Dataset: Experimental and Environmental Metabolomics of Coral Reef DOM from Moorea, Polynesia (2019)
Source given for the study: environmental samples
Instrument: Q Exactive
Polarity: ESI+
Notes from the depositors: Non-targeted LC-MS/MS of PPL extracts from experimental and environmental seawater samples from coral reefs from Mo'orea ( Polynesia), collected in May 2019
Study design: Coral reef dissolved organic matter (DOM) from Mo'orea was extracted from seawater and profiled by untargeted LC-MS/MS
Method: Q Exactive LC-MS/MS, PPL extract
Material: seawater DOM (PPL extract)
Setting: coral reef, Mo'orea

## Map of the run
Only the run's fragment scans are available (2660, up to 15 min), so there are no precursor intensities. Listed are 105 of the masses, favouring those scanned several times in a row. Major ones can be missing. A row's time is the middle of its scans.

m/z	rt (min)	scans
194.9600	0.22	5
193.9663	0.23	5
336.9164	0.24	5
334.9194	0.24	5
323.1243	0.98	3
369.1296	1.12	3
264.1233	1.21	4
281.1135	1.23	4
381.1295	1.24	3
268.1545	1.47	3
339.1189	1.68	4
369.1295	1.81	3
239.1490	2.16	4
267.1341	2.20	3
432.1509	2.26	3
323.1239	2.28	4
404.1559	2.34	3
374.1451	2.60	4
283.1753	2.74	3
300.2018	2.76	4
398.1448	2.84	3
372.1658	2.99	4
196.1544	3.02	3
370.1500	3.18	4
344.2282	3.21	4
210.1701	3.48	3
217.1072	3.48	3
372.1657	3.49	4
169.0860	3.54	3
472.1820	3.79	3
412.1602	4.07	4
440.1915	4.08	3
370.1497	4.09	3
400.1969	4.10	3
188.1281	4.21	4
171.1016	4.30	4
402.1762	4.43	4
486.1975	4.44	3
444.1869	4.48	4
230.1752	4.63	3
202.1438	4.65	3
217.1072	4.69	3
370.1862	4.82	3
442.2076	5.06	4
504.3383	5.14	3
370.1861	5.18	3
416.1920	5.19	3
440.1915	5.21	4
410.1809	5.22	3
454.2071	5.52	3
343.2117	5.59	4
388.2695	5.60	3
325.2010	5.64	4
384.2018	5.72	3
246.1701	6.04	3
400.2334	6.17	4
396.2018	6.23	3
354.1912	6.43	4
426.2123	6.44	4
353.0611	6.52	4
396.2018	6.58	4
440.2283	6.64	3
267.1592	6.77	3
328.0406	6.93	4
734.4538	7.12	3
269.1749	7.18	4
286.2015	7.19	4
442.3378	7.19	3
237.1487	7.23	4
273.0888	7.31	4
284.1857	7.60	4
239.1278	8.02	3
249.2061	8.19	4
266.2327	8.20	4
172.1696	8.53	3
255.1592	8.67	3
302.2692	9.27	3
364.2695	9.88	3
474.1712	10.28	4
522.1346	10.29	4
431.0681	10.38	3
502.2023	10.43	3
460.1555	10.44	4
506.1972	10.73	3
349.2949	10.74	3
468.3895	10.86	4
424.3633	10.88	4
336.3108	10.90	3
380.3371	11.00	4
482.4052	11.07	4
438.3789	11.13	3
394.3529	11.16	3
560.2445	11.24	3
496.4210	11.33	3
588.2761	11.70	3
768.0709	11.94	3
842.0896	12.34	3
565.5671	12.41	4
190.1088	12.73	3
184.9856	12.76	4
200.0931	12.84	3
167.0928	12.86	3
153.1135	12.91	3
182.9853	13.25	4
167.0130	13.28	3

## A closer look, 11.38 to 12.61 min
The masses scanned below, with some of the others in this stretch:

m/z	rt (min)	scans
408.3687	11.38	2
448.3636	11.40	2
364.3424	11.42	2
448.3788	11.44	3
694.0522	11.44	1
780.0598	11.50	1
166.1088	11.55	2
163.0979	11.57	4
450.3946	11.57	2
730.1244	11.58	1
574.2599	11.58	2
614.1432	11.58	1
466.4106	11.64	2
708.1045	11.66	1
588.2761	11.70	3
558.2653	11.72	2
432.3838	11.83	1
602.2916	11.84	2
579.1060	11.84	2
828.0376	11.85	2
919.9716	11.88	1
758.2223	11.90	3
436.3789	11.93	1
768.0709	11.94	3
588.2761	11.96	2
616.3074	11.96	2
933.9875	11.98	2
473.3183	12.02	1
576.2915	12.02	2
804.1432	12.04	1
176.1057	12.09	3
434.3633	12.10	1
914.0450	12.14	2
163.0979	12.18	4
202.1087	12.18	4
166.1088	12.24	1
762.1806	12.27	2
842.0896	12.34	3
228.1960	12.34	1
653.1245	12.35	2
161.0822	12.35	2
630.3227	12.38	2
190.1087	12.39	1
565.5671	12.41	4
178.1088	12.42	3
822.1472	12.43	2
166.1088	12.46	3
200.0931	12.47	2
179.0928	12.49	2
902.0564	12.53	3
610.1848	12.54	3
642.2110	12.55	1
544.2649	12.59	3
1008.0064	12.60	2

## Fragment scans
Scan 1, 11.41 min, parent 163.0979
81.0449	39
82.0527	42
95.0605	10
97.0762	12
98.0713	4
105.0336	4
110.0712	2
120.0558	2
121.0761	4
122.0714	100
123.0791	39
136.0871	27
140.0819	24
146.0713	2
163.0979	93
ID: The ion is C8H11N4+.
Peak assignments: 81.0449 C4H5N2+ (loss of C4H6N2); 95.0605 C5H7N2+ (loss of C3H4N2); 97.0762 C5H9N2+ (loss of C3H2N2); 122.0714 C6H8N3+ (loss of C2H3N); 123.0791 C6H9N3+•; 136.0871 C7H10N3+ (loss of HCN); 163.0979 C8H11N4+ (precursor)

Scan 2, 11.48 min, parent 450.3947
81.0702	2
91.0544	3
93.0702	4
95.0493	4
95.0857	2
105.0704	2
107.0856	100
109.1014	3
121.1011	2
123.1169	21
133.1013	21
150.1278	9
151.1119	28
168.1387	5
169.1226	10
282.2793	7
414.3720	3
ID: Best ion formula, uncertain: C28H52NO3+.
Peak assignments: 95.0493 C6H7O+; 107.0856 C8H11+; 123.1169 C9H15+; 133.1013 C10H13+; 150.1278 C10H16N+; 151.1119 C10H15O+; 168.1387 C10H18NO+; 169.1226 C10H17O2+; 282.2793 C18H36NO+ (loss of C10H16O2)

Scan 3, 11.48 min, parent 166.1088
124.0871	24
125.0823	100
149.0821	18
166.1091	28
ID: The ion is C7H12N5+.
Peak assignments: 124.0871 C6H10N3+ (loss of CH2N2); 125.0823 C5H9N4+ (loss of C2H3N); 149.0821 C7H9N4+ (loss of NH3); 166.1091 C7H12N5+ (precursor)

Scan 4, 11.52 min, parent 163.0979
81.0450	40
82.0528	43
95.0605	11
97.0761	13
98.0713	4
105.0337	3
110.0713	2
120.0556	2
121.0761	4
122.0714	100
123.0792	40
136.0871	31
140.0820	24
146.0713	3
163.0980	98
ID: The ion is C8H11N4+.
Peak assignments: 81.0450 C4H5N2+ (loss of C4H6N2); 95.0605 C5H7N2+ (loss of C3H4N2); 97.0761 C5H9N2+ (loss of C3H2N2); 122.0714 C6H8N3+ (loss of C2H3N); 123.0792 C6H9N3+•; 136.0871 C7H10N3+ (loss of HCN); 163.0980 C8H11N4+ (precursor)

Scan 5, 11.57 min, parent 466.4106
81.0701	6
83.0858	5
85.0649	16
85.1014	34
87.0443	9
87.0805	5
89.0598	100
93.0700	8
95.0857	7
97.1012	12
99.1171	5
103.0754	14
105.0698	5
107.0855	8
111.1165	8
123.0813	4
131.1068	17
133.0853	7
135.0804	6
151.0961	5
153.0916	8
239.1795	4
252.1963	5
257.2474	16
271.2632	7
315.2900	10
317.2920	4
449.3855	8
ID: C25H56NO6+; most likely C25H52O6 as [M+NH4]+. No structure assigned. Class: Organooxygen compounds.
Peak assignments: 81.0701 C6H9+; 83.0858 C6H11+; 85.0649 C5H9O+; 85.1014 C6H13+; 87.0443 C4H7O2+; 87.0805 C5H11O+; 93.0700 C7H9+; 95.0857 C7H11+; 97.1012 C7H13+; 99.1171 C7H15+; 103.0754 C5H11O2+; 105.0698 C8H9+; 107.0855 C8H11+; 111.1165 C8H15+; 123.0813 C8H11O+; 131.1068 C7H15O2+; 135.0804 C9H11O+; 151.0961 C6H15O4+; 153.0916 C9H13O2+; 252.1963 C15H26NO2+
Structure candidates for C25H52O6 [M+NH4]+, most likely first: CCCCCCCCCCCCOCCOCCOCC(C)OCC(C)OCC(C)O (in silico): 0.11; CCCCCCCCCCCCOCC(C)OCC(C)OCC(C)OCCOCCO: 0.06; other: 0.83

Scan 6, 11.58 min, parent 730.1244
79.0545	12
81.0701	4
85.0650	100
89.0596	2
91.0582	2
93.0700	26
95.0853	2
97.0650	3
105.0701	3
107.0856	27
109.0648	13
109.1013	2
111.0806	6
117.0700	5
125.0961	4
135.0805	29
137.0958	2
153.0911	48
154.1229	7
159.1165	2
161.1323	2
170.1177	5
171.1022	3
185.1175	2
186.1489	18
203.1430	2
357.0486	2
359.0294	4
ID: Tentative formulas, best first: C32H28NO19+ 0.50. Assuming C32H28NO19+: assigned ions: 170.1177 C9H16NO2+, 154.1229 C9H16NO+, 153.0911 C9H13O2+, 135.0805 C9H11O+, 117.0700 C9H9+, 111.0806 C7H11O+, 109.0648 C7H9O+, 107.0856 C8H11+, 93.0700 C7H9+, 85.0650 C5H9O+, 79.0545 C6H7+.

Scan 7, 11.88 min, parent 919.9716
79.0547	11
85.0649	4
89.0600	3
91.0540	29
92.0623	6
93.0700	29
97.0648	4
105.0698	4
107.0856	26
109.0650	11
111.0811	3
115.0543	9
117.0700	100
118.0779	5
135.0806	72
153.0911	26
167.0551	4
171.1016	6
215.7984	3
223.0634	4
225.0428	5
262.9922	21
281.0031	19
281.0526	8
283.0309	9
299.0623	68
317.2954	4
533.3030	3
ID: Low-mass fragments fit 171.1016 C9H15O3+, 153.0911 C9H13O2+, 135.0806 C9H11O+, 117.0700 C9H9+, 115.0543 C9H7+, 109.0650 C7H9O+, 107.0856 C8H11+, 93.0700 C7H9+, 91.0540 C7H7+, 79.0547 C6H7+. Possible markers: 91.0540 (benzyl or tropylium).

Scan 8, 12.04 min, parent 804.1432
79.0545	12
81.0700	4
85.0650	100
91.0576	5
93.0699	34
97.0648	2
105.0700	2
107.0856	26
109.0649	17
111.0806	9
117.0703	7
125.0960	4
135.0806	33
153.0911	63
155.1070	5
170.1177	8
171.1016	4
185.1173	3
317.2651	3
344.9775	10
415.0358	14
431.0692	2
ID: Low-mass fragments fit 170.1177 C9H16NO2+, 155.1070 C9H15O2+, 153.0911 C9H13O2+, 135.0806 C9H11O+, 117.0703 C9H9+, 111.0806 C7H11O+, 109.0649 C7H9O+, 107.0856 C8H11+, 93.0699 C7H9+, 85.0650 C5H9O+, 79.0545 C6H7+.

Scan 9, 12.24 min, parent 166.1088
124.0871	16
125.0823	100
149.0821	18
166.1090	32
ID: The ion is C7H12N5+.
Peak assignments: 124.0871 C6H10N3+ (loss of CH2N2); 125.0823 C5H9N4+ (loss of C2H3N); 149.0821 C7H9N4+ (loss of NH3); 166.1090 C7H12N5+ (precursor)

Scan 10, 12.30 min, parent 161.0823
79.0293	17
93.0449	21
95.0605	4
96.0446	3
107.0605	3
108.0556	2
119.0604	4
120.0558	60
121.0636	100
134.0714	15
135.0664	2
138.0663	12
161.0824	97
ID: The ion is C8H9N4+.
Peak assignments: 79.0293 C4H3N2+ (loss of C4H6N2); 93.0449 C5H5N2+ (loss of C3H4N2); 95.0605 C5H7N2+ (loss of C3H2N2); 120.0558 C6H6N3+ (loss of C2H3N); 121.0636 C6H7N3+•; 134.0714 C7H8N3+ (loss of HCN); 161.0824 C8H9N4+ (precursor)

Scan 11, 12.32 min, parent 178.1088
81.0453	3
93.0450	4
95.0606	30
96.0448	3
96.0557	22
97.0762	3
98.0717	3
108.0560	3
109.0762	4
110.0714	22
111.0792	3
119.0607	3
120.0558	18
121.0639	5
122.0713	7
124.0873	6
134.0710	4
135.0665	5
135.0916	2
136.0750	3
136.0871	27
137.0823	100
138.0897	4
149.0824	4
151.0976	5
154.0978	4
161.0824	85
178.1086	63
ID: The ion is C8H12N5+.
Peak assignments: 95.0606 C5H7N2+ (loss of C3H5N3); 96.0557 C4H6N3+ (loss of C4H6N2); 109.0762 C6H9N2+ (loss of C2H3N3); 110.0714 C5H8N3+ (loss of C3H4N2); 120.0558 C6H6N3+ (loss of C2H6N2); 122.0713 C6H8N3+ (loss of C2H4N2); 124.0873 C6H10N3+ (loss of C2H2N2); 135.0665 C6H7N4+ (loss of C2H5N); 136.0871 C7H10N3+ (loss of CH2N2); 137.0823 C6H9N4+ (loss of C2H3N); 151.0976 C7H11N4+ (loss of HCN); 161.0824 C8H9N4+ (loss of NH3); 178.1086 C8H12N5+ (precursor)

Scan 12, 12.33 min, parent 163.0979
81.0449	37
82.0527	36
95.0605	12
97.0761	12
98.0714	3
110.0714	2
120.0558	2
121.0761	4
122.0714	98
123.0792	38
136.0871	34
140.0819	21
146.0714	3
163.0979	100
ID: The ion is C8H11N4+.
Peak assignments: 81.0449 C4H5N2+ (loss of C4H6N2); 95.0605 C5H7N2+ (loss of C3H4N2); 97.0761 C5H9N2+ (loss of C3H2N2); 122.0714 C6H8N3+ (loss of C2H3N); 123.0792 C6H9N3+•; 136.0871 C7H10N3+ (loss of HCN); 163.0979 C8H11N4+ (precursor)

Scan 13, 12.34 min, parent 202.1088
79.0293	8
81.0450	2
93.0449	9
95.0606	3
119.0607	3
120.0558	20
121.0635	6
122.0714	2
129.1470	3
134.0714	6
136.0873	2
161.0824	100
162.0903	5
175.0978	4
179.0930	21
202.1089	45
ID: The ion is C10H12N5+.
Peak assignments: 79.0293 C4H3N2+ (loss of C6H9N3); 93.0449 C5H5N2+ (loss of C5H7N3); 120.0558 C6H6N3+ (loss of C4H6N2); 134.0714 C7H8N3+ (loss of C3H4N2); 161.0824 C8H9N4+ (loss of C2H3N); 175.0978 C9H11N4+ (loss of HCN); 202.1089 C10H12N5+ (precursor)

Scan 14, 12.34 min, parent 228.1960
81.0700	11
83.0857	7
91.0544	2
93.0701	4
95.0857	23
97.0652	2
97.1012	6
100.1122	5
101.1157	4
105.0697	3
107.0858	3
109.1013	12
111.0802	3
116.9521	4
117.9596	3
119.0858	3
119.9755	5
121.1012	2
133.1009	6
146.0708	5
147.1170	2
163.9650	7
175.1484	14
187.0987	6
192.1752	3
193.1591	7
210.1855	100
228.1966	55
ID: C13H26NO2+; most likely C13H25NO2 as [M+H]+. No structure assigned.
Peak assignments: 81.0700 C6H9+ (loss of C7H17NO2); 83.0857 C6H11+ (loss of C7H15NO2); 95.0857 C7H11+ (loss of C6H15NO2); 97.1012 C7H13+ (loss of C6H13NO2); 100.1122 C6H14N+ (loss of C7H12O2); 109.1013 C8H13+ (loss of C5H13NO2); 133.1009 C10H13+; 175.1484 C13H19+ (loss of 2 H2O + NH3); 193.1591 C13H21O+ (loss of H2O + NH3); 210.1855 C13H24NO+ (loss of H2O); 228.1966 C13H26NO2+ (precursor)
Structure candidates for C13H25NO2 [M+H]+, most likely first: 13-aminotridec-8-enoic acid, NCCCCC=CCCCCCCC(=O)O: 0.41; other: 0.59

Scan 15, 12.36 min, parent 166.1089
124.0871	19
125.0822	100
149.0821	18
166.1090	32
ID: The ion is C7H12N5+.
Peak assignments: 124.0871 C6H10N3+ (loss of CH2N2); 125.0822 C5H9N4+ (loss of C2H3N); 149.0821 C7H9N4+ (loss of NH3); 166.1090 C7H12N5+ (precursor)

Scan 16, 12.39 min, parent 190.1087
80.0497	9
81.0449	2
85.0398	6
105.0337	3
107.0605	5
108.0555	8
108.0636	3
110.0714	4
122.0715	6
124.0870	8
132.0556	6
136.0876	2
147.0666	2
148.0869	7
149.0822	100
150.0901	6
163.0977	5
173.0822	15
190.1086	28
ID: The ion is C9H12N5+.
Peak assignments: 80.0497 C5H6N+ (loss of C4H6N4); 107.0605 C6H7N2+ (loss of C3H5N3); 108.0555 C5H6N3+ (loss of C4H6N2); 122.0715 C6H8N3+ (loss of C3H4N2); 124.0870 C6H10N3+ (loss of C3H2N2); 132.0556 C7H6N3+ (loss of C2H6N2); 148.0869 C8H10N3+ (loss of CH2N2); 149.0822 C7H9N4+ (loss of C2H3N); 163.0977 C8H11N4+ (loss of HCN); 173.0822 C9H9N4+ (loss of NH3); 190.1086 C9H12N5+ (precursor)

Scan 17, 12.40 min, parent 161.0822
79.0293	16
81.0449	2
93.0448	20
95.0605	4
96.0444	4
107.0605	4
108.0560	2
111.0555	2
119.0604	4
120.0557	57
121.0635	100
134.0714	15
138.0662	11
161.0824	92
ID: The ion is C8H9N4+.
Peak assignments: 79.0293 C4H3N2+ (loss of C4H6N2); 93.0448 C5H5N2+ (loss of C3H4N2); 119.0604 C7H7N2+ (loss of CH2N2); 120.0557 C6H6N3+ (loss of C2H3N); 121.0635 C6H7N3+•; 134.0714 C7H8N3+ (loss of HCN); 161.0824 C8H9N4+ (precursor)

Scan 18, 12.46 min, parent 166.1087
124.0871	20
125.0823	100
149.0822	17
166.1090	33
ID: The ion is C7H12N5+.
Peak assignments: 124.0871 C6H10N3+ (loss of CH2N2); 125.0823 C5H9N4+ (loss of C2H3N); 149.0822 C7H9N4+ (loss of NH3); 166.1090 C7H12N5+ (precursor)

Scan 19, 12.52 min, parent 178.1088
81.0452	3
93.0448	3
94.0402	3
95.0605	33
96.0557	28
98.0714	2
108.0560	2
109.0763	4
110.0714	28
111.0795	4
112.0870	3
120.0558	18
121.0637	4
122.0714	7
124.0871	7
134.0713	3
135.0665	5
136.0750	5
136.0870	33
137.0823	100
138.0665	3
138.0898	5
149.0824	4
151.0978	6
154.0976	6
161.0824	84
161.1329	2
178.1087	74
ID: The ion is C8H12N5+.
Peak assignments: 95.0605 C5H7N2+ (loss of C3H5N3); 96.0557 C4H6N3+ (loss of C4H6N2); 109.0763 C6H9N2+ (loss of C2H3N3); 110.0714 C5H8N3+ (loss of C3H4N2); 120.0558 C6H6N3+ (loss of C2H6N2); 122.0714 C6H8N3+ (loss of C2H4N2); 124.0871 C6H10N3+ (loss of C2H2N2); 135.0665 C6H7N4+ (loss of C2H5N); 136.0870 C7H10N3+ (loss of CH2N2); 137.0823 C6H9N4+ (loss of C2H3N); 149.0824 C7H9N4+ (loss of CH3N); 151.0978 C7H11N4+ (loss of HCN); 161.0824 C8H9N4+ (loss of NH3); 178.1087 C8H12N5+ (precursor)

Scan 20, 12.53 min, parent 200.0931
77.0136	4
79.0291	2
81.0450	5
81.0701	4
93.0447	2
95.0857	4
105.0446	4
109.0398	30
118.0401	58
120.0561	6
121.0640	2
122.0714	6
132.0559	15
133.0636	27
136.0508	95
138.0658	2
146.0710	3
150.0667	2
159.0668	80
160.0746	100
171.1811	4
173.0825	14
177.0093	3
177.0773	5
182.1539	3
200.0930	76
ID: The ion is C10H10N5+.
Peak assignments: 81.0450 C4H5N2+ (loss of C6H5N3); 118.0401 C6H4N3+ (loss of C4H6N2); 120.0561 C6H6N3+ (loss of C4H4N2); 122.0714 C6H8N3+ (loss of C4H2N2); 132.0559 C7H6N3+ (loss of C3H4N2); 133.0636 C7H7N3+•; 159.0668 C8H7N4+ (loss of C2H3N); 160.0746 C8H8N4+•; 173.0825 C9H9N4+ (loss of HCN); 200.0930 C10H10N5+ (precursor)

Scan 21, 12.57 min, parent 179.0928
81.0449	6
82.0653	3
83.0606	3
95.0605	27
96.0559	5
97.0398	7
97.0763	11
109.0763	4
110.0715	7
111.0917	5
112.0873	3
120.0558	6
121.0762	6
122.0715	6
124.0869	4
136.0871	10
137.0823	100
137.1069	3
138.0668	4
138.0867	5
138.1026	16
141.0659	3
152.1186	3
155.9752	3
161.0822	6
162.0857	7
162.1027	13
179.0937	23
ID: The ion is C8H11N4O+.
Peak assignments: 81.0449 C4H5N2+ (loss of C4H6N2O); 95.0605 C5H7N2+ (loss of C3H4N2O); 96.0559 C4H6N3+ (loss of C4H5NO); 97.0398 C4H5N2O+ (loss of C4H6N2); 97.0763 C5H9N2+ (loss of C3H2N2O); 110.0715 C5H8N3+ (loss of C3H3NO); 111.0917 C6H11N2+ (loss of C2N2O); 120.0558 C6H6N3+ (loss of C2H5NO); 121.0762 C7H9N2+ (loss of CH2N2O); 122.0715 C6H8N3+ (loss of C2H3NO); 124.0869 C6H10N3+ (loss of C2HNO); 136.0871 C7H10N3+ (loss of HNCO); 137.0823 C6H9N4+ (loss of C2H2O); 161.0822 C8H9N4+ (loss of H2O); 179.0937 C8H11N4O+ (precursor)

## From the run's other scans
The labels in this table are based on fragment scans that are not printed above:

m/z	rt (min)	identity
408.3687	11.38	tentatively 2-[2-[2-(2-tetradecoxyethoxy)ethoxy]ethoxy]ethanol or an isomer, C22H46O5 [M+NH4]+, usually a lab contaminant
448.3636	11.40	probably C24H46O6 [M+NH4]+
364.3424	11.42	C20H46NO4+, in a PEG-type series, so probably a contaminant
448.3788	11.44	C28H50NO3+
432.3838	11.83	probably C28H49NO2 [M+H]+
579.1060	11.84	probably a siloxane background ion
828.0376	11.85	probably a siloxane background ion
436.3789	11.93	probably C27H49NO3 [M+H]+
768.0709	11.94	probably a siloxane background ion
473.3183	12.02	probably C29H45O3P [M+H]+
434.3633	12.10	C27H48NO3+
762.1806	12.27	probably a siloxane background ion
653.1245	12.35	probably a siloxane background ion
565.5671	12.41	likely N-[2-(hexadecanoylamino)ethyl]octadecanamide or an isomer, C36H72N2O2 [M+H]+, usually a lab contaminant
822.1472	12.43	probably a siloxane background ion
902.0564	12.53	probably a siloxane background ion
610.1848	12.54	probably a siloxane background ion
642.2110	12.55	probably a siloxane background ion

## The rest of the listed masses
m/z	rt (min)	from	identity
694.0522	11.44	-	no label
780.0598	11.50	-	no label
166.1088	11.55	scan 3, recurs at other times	C7H12N5+ (perhaps background, or a peak's tail)
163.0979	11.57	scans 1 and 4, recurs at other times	C8H11N4+ (perhaps background, or a peak's tail)
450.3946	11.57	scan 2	tentatively C28H52NO3+
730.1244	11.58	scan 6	no label
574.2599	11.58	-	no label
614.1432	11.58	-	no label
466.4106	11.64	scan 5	probably C25H52O6 [M+NH4]+
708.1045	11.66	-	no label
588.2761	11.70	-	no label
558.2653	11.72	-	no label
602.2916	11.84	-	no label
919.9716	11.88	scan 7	no label
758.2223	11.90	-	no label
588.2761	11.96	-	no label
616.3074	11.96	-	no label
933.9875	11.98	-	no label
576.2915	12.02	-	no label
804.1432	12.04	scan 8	no label
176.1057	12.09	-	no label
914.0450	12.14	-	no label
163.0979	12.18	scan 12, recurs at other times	C8H11N4+ (perhaps background, or a peak's tail)
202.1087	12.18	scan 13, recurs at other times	C10H12N5+ (perhaps background, or a peak's tail)
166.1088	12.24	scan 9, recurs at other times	C7H12N5+ (perhaps background, or a peak's tail)
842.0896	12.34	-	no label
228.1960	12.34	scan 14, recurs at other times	probably C13H25NO2 [M+H]+ (perhaps background, or a peak's tail)
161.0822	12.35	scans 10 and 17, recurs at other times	C8H9N4+ (perhaps background, or a peak's tail)
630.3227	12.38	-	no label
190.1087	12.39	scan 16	C9H12N5+
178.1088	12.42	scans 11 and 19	C8H12N5+
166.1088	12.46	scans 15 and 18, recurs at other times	C7H12N5+ (perhaps background, or a peak's tail)
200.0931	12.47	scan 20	C10H10N5+
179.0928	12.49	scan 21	C8H11N4O+
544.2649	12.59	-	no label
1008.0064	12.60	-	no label